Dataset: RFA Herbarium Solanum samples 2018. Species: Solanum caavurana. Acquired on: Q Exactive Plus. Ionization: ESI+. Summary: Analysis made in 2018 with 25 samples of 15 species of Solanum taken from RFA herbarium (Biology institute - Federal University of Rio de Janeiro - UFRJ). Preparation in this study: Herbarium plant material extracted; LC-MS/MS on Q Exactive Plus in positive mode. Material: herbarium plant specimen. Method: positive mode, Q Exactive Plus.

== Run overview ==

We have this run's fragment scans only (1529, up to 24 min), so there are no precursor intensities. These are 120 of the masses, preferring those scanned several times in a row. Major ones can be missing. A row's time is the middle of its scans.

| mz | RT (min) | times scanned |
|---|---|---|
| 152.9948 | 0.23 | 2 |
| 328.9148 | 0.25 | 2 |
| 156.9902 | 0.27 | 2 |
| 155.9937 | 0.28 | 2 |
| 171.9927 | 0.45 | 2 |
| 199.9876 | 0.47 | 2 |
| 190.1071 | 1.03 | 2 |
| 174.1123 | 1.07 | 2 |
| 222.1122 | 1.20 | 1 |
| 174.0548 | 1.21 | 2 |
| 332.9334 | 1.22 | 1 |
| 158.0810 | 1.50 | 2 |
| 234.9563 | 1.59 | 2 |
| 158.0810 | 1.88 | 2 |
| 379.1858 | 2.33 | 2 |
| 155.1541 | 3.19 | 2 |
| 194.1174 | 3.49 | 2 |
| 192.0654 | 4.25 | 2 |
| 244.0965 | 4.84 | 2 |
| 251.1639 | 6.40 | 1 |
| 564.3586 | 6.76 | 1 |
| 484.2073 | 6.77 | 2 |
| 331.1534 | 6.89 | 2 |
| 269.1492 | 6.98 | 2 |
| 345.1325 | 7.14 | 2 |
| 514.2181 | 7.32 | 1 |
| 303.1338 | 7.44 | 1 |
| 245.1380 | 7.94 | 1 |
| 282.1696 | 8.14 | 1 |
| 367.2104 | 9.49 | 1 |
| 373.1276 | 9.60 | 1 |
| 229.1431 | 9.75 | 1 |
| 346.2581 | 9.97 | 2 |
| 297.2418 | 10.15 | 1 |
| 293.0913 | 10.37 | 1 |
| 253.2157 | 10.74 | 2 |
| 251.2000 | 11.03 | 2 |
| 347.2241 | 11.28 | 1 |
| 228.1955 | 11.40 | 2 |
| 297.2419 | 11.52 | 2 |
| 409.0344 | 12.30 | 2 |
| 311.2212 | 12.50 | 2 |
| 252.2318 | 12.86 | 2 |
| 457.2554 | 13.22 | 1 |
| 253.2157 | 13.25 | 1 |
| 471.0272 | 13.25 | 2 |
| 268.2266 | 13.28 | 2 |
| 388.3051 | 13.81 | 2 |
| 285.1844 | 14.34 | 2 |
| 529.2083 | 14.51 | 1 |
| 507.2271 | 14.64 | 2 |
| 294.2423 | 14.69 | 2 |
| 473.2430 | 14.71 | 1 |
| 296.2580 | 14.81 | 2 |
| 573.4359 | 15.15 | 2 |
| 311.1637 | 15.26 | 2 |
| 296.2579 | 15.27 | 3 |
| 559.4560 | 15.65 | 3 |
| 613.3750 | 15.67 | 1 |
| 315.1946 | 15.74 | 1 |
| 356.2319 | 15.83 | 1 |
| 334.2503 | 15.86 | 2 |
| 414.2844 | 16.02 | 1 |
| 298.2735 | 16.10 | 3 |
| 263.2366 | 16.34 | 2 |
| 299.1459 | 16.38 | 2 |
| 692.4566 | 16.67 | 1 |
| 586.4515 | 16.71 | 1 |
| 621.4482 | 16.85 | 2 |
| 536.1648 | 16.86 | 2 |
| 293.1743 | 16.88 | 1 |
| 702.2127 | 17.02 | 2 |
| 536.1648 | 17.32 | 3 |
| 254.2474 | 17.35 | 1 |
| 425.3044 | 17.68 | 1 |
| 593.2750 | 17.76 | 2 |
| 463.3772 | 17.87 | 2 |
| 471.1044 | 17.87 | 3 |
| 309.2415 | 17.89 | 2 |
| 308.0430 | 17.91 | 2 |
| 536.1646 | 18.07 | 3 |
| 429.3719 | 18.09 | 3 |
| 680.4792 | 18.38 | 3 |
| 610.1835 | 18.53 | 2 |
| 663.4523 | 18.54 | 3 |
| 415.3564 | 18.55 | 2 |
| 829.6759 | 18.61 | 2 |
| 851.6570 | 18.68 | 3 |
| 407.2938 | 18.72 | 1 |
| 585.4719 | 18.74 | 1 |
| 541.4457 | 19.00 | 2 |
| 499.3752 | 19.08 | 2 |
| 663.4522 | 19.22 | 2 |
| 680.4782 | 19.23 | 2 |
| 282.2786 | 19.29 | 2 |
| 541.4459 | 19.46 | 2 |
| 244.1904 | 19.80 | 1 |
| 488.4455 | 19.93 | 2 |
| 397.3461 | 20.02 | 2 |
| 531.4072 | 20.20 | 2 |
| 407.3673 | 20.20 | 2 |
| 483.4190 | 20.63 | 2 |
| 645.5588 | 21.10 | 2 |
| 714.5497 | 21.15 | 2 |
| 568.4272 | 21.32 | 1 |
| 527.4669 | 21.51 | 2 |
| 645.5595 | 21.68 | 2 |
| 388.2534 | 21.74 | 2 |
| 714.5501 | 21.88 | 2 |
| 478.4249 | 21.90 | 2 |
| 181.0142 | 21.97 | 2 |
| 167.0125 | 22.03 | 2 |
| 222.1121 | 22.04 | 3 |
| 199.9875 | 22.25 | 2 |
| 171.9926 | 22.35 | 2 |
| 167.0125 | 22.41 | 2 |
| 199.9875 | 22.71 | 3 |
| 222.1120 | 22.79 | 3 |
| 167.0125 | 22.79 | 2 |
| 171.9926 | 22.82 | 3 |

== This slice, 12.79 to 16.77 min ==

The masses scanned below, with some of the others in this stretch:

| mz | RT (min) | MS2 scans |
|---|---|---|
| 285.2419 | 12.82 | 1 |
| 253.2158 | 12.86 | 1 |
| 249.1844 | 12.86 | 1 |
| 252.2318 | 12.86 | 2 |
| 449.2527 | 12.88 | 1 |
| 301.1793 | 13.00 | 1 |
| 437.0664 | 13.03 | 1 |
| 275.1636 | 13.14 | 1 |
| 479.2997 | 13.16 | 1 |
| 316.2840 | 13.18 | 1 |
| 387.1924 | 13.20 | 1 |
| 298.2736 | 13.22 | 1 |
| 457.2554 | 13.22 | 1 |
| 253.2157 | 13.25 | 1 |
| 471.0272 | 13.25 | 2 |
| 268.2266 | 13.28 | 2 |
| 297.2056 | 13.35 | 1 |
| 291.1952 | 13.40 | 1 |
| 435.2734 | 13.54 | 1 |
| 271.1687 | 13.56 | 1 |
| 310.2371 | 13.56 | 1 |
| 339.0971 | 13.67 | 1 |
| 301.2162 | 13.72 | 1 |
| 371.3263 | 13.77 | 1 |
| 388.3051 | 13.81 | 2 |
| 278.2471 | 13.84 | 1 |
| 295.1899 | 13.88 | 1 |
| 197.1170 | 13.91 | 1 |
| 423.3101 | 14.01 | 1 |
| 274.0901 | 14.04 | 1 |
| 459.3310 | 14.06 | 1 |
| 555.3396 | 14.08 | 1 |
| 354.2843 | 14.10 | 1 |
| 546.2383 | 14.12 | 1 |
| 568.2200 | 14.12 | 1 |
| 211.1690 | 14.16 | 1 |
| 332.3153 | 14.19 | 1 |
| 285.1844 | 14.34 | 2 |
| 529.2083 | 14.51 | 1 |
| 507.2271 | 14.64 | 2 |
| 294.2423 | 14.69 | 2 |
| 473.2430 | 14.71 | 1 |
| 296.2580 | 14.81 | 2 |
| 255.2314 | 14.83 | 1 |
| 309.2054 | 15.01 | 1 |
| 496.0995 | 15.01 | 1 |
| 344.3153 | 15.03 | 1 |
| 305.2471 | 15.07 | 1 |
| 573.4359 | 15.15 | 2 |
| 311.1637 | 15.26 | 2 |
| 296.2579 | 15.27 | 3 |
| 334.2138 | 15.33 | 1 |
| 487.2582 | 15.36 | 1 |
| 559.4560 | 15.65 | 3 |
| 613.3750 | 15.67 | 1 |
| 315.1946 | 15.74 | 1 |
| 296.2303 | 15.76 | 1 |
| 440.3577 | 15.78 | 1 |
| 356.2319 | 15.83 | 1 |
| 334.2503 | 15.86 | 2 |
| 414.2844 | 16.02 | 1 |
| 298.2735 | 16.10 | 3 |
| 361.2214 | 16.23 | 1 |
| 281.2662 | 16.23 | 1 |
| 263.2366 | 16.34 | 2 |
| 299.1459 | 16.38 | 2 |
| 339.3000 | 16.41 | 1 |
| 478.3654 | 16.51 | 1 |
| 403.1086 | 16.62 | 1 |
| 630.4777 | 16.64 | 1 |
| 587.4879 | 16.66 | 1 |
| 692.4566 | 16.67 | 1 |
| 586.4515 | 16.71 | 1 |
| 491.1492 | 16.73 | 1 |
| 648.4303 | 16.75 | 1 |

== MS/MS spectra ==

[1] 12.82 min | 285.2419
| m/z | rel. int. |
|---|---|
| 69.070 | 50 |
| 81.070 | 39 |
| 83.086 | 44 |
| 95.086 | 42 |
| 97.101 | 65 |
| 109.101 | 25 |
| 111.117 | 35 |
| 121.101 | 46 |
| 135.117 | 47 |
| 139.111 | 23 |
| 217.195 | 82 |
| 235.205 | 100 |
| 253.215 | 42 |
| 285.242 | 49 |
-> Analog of Methyl 12-hydroxyoctadecanoate (CCCCCCC(O)CCCCCCCCCCC(=O)OC); mass difference -30.0470, -C2H6. (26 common, 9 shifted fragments) Ion C17H33O3+, neutral C17H32O3. The formula is firmer than the structure.

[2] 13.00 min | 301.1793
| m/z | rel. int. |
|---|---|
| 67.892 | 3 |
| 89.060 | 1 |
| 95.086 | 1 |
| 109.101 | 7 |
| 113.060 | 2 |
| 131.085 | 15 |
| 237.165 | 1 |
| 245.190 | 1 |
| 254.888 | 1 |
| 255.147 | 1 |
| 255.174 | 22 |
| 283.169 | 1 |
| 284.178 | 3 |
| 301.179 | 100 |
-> Composition C19H25O3+; not identified further. (p = 1.00) Class: Prenol lipids.

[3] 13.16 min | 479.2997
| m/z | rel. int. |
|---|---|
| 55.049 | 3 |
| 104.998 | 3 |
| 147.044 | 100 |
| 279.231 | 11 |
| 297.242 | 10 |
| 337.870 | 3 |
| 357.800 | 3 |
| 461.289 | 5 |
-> Composition C27H43O7+; not identified further. (p = 1.00)

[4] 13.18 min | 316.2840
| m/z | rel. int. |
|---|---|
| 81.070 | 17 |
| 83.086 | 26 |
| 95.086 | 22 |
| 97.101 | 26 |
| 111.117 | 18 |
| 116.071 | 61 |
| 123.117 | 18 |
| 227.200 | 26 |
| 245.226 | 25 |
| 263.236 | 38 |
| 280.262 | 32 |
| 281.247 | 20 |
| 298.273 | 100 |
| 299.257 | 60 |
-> Losses from the precursor: NH3 to 299.257, H2O to 298.273, H2O + NH3 to 281.247, 2 H2O to 280.262. Composition C18H38NO3+; not identified further. (p = 1.00)

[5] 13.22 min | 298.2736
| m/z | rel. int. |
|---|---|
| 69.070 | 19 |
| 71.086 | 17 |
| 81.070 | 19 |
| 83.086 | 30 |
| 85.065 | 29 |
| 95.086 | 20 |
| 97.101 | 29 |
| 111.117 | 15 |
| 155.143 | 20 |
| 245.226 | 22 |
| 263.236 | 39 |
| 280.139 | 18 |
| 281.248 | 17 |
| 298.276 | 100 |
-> Losses from the precursor: NH3 to 281.248, H2O + NH3 to 263.236. Low-mass fragments fit 155.143 C10H19O+, 97.101 C7H13+, 95.086 C7H11+, 85.065 C5H9O+, 81.070 C6H9+. Formula: undetermined. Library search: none.

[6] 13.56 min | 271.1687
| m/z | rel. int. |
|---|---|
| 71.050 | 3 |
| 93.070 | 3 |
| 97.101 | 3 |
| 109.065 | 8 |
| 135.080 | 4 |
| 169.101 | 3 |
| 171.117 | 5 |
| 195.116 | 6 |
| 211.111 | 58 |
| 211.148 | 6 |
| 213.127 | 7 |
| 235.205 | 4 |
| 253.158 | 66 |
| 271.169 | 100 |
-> Composition C18H23O2+; not identified further. (p = 1.00)

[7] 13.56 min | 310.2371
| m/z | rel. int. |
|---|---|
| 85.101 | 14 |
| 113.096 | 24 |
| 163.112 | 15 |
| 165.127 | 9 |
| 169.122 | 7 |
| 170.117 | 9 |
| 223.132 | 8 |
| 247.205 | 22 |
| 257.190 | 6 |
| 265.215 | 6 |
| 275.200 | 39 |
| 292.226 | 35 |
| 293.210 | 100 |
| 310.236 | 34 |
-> Composition C18H32NO3+; not identified further. (p = 0.99)

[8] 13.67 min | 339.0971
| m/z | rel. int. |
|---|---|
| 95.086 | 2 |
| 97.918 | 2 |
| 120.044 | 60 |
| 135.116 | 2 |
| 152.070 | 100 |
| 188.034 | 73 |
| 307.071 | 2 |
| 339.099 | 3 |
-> Ion C18H15N2O5+, likely [M+H]+ of C18H14N2O5; structure open. (p = 0.82).
Ranked candidates for C18H14N2O5 [M+H]+: COC(=O)c1ccc(NC(=O)c2c(O)c3ccccc3[nH]c2=O)cc1: 0.22; COC(=O)c1ccccc1NC(=O)c1c(O)c2ccccc2[nH]c1=O: 0.12; other: 0.66

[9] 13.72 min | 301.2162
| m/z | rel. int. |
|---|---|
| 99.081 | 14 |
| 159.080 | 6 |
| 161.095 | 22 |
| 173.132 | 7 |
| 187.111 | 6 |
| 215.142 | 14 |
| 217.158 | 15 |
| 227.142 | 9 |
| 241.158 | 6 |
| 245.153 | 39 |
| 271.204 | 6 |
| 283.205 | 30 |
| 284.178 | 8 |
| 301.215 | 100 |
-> Tentative composition C20H29O2+. (p = 0.78)

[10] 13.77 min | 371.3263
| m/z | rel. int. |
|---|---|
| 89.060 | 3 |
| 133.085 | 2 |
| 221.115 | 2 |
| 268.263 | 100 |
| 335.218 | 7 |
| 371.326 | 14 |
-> Composition C21H43N2O3+; not identified further. (p = 0.98)

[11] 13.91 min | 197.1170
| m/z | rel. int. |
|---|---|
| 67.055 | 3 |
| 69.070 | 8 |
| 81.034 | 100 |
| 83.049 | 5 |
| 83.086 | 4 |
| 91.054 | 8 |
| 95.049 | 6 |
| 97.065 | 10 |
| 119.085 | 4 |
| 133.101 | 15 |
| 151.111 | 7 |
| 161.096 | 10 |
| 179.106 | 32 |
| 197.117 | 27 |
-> Ion C11H17O3+, likely [M+H]+ of C11H16O3; structure open. (p = 0.96).
Ranked candidates for C11H16O3 [M+H]+: 7-(furan-2-yl)heptanoic acid, O=C(O)CCCCCCc1ccco1 (in silico): 0.15; other: 0.85

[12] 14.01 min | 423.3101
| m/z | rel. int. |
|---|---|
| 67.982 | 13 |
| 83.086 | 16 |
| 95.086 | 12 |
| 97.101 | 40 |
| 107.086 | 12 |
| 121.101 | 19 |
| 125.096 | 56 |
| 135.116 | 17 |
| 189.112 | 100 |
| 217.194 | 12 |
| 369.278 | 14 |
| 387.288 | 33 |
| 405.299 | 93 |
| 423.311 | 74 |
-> Tentative composition C25H43O5+. (p = 0.74)

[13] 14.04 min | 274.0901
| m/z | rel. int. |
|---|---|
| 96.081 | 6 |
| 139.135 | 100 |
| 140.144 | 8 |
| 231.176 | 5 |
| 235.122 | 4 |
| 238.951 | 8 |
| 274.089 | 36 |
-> Low-mass fragments fit 96.081 C6H10N+. Formula: undetermined. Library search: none.

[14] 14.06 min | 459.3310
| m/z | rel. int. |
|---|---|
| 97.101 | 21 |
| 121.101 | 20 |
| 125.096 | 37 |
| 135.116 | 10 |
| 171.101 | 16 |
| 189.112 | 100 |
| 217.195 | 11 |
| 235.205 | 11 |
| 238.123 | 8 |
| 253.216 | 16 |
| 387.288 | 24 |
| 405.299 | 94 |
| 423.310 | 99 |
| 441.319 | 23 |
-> Ion C25H47O7+, likely [M+H]+ of C25H46O7; structure open. (p = 0.99) Class: Fatty Acyls.

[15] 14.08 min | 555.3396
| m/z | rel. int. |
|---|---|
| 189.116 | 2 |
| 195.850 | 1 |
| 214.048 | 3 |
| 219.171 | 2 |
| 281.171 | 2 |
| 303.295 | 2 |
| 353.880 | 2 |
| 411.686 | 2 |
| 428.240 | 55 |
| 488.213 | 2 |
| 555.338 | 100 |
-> Tentative composition C30H48N2NaO6+. (p = 0.76)

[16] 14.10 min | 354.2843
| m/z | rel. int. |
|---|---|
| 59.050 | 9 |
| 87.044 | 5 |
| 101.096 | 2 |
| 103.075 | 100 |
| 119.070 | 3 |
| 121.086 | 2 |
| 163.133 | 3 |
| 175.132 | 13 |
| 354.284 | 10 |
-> Ion C17H40NO6+, likely [M+NH4]+ of C17H36O6; structure open. (p = 0.94). Class: Organooxygen compounds.
Ranked candidates for C17H36O6 [M+NH4]+: CCCCOCCOCCOCOCCOCCOCCCC: 0.42; other: 0.58

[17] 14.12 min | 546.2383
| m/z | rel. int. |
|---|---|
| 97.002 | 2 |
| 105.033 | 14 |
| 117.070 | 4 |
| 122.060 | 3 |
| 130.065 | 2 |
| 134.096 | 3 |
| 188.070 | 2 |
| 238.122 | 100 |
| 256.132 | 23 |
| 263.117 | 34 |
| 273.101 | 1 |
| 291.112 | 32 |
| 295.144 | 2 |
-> Composition C34H32N3O4+; not identified further. (p = 0.98)

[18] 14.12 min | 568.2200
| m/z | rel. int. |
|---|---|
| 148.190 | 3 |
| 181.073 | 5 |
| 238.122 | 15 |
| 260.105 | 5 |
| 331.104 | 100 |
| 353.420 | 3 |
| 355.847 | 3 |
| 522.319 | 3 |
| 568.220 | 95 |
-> Ion C34H31N3NaO4+, likely [M+Na]+ of C34H31N3O4; structure open. This ion alone may not settle the call. (p = 0.92)

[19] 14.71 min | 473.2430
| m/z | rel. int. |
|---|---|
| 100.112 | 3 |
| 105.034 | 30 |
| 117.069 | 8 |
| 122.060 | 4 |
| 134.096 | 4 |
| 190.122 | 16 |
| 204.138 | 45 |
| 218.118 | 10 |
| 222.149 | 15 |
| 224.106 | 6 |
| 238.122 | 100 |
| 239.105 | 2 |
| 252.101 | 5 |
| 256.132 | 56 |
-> C29H32N2O4, [M+H]+: Hypothallin or an isomer (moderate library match). CC(C)CC(NC(=O)c1ccccc1)C(=O)OCC(Cc1ccccc1)NC(=O)c1ccccc1. (Organic acids and derivatives > Carboxylic acids and derivatives)

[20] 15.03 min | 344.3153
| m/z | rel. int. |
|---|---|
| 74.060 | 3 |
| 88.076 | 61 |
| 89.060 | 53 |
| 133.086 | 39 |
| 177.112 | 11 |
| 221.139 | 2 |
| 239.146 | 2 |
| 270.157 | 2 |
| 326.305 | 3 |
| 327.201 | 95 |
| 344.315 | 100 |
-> Ion C20H42NO3+, likely [M+H]+ of C20H41NO3; structure open. (p = 0.90). Class: Fatty Acyls.
Ranked candidates for C20H41NO3 [M+H]+: N,N-bis(2-hydroxyethyl)hexadecanamide, CCCCCCCCCCCCCCCC(=O)N(CCO)CCO: 0.20; 2-(2-hydroxyethylamino)ethyl hexadecanoate, CCCCCCCCCCCCCCCC(=O)OCCNCCO (in silico): 0.04; other: 0.76

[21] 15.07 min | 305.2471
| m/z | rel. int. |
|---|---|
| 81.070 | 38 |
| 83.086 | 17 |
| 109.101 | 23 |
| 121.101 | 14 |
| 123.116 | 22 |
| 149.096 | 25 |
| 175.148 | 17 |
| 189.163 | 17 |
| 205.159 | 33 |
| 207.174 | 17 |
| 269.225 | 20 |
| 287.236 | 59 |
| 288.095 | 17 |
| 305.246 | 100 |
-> Losses from the precursor: H2O to 287.236, 2 H2O to 269.225. Ion C20H33O2+, likely [M+H]+ of C20H32O2; structure open. (p = 0.82).
Ranked candidates for C20H32O2 [M+H]+: C=CC(C)(O)CCC1=C(C)CC(=O)C2C(C)(C)CCCC12C: 0.25; C=CC(C)(O)CCC1(C)C2=C(C(=O)CC1C)C(C)(C)CCC2: 0.04; other: 0.71

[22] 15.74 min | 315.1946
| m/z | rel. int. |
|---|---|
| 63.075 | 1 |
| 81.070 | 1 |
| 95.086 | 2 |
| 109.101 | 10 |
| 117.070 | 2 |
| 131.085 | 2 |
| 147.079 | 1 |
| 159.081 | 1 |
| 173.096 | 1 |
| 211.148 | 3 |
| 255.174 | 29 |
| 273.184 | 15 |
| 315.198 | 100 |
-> Losses from the precursor: C2H2O to 273.184, C2H4O2 to 255.174. Low-mass fragments fit 173.096 C12H13O+, 131.085 C10H11+, 117.070 C9H9+, 109.101 C8H13+. Formula: undetermined. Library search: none.

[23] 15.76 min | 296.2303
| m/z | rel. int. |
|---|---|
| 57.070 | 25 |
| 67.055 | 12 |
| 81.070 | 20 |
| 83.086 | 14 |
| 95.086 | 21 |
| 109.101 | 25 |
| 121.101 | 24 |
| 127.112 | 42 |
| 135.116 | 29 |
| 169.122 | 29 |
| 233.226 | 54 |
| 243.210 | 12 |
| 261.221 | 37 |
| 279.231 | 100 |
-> Tentative composition C18H31O3+. What was isolated is the M+1 isotope of that ion. (p = 0.65)

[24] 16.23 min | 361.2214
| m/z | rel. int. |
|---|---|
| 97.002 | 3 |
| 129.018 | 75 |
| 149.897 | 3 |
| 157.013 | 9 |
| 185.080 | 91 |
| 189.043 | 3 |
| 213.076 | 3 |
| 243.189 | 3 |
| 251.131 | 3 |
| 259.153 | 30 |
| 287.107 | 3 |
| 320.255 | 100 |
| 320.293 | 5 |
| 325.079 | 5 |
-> Composition C18H33O7+; not identified further. (p = 0.98) Class: Carboxylic acids and derivatives. This scan alone may not settle the call.

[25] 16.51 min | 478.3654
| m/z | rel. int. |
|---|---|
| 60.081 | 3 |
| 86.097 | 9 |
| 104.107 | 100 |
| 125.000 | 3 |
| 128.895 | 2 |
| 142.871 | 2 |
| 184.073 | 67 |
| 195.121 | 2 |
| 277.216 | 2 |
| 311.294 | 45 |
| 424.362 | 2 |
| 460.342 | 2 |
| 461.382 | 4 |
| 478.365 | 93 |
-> Ion C25H53NO5P+, likely [M+H]+ of C25H52NO5P; structure open. (p = 0.81) Class: Glycerophospholipids.

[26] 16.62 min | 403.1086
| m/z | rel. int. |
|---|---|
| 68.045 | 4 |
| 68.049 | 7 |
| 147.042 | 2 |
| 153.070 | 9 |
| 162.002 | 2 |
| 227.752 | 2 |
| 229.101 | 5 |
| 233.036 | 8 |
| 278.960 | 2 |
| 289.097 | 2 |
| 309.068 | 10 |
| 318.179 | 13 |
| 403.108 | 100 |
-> Ion C24H20O4P+, likely [M+H]+ of C24H19O4P; structure open.

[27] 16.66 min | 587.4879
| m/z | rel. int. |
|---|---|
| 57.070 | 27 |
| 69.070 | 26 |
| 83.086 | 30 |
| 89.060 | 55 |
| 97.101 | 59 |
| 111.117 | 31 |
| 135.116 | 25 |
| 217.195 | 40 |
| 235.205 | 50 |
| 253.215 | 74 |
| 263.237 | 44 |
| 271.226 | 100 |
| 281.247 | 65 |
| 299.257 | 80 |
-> Ion C34H67O7+, likely [M+H]+ of C34H66O7; structure open. (p = 0.90) Class: Fatty Acyls.

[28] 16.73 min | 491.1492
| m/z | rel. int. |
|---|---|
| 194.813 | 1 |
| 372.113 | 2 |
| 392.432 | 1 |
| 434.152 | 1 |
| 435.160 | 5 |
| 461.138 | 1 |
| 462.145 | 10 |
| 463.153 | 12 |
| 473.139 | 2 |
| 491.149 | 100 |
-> Losses from the precursor: H2O to 473.139. Tentative formulas, best first: C31H23O6+ 0.63. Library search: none.

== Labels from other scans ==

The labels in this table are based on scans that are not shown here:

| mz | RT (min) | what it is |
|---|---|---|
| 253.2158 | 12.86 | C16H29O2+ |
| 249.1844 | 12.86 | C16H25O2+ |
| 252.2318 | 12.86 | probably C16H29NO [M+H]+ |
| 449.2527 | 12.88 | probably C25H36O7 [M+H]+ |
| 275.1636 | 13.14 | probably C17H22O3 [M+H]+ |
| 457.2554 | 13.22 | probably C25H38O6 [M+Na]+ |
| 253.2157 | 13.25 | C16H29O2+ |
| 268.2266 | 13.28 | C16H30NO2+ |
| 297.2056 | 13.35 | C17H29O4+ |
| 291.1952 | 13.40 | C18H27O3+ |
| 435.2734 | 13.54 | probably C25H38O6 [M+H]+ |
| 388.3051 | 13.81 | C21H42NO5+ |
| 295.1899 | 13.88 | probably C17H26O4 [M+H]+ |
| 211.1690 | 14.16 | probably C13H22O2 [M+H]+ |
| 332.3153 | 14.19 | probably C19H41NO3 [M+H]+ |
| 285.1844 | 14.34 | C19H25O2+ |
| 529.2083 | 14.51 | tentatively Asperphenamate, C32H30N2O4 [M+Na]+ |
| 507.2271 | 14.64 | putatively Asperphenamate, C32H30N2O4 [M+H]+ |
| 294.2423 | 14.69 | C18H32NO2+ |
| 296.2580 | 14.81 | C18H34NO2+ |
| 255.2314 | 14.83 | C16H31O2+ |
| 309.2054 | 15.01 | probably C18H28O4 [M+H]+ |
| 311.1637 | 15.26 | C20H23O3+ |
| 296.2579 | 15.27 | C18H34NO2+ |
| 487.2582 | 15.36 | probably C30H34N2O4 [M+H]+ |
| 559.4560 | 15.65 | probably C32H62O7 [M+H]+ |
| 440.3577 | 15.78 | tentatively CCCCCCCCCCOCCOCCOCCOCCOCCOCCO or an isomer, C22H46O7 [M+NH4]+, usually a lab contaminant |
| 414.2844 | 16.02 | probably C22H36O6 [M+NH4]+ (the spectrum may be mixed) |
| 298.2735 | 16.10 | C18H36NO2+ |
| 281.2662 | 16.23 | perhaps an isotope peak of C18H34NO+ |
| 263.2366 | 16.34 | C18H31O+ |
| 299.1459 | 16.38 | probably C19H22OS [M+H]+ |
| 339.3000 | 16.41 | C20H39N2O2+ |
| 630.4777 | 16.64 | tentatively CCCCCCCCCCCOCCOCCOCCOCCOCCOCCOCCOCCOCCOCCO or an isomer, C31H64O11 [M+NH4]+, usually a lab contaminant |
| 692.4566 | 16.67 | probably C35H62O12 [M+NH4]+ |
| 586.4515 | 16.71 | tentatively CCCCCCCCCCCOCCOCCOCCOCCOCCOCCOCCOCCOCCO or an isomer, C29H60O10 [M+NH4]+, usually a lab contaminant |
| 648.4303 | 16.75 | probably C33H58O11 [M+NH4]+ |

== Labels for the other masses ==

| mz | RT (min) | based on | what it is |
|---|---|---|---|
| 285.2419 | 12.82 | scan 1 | C17H33O3+ |
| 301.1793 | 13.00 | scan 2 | C19H25O3+ |
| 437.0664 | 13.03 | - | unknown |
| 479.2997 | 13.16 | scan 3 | C27H43O7+ |
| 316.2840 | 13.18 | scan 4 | C18H38NO3+ |
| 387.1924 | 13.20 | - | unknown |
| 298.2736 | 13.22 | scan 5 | unknown |
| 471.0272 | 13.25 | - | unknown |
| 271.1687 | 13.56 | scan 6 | C18H23O2+ |
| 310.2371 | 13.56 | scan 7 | C18H32NO3+ |
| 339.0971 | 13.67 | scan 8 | probably C18H14N2O5 [M+H]+ |
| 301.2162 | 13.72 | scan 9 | tentatively C20H29O2+ |
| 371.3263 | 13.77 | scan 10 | C21H43N2O3+ |
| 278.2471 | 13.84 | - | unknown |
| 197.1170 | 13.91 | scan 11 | probably C11H16O3 [M+H]+ |
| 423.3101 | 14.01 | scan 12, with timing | probably [M+H-2H2O]+ of the molecule that gives 459.3310 (C25H46O7) |
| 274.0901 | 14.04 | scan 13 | unknown |
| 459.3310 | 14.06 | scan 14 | probably C25H46O7 [M+H]+ |
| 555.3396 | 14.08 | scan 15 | tentatively C30H48N2NaO6+ |
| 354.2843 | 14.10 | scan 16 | probably C17H36O6 [M+NH4]+ |
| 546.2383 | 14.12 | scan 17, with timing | probably [M+H]+ of the molecule that gives 568.2200 (C34H31N3O4) |
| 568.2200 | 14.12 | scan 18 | probably C34H31N3O4 [M+Na]+ |
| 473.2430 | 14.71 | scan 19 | tentatively Hypothallin or an isomer, C29H32N2O4 [M+H]+ |
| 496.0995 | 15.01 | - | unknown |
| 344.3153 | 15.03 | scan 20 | probably C20H41NO3 [M+H]+ |
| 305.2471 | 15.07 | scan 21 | probably C20H32O2 [M+H]+ |
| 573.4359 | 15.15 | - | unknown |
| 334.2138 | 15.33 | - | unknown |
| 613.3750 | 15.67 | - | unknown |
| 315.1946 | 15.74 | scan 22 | unknown |
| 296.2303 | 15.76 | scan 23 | perhaps an isotope peak of C18H31O3+ |
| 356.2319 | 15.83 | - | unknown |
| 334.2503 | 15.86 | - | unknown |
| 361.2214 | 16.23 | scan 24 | probably C18H33O7+ |
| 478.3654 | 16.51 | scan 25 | probably C25H52NO5P [M+H]+ |
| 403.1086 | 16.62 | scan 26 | probably C24H19O4P [M+H]+ |
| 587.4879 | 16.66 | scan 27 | probably C34H66O7 [M+H]+ |
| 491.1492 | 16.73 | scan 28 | unknown |

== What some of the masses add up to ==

- At 14.06 min, 2 masses probably come from one molecule, C25H46O7: 459.3310 [M+H]+ and 423.3101 [M+H-2H2O]+.
- At 14.12 min, 2 masses probably come from one molecule, C34H31N3O4: 568.2200 [M+Na]+ and 546.2383 [M+H]+.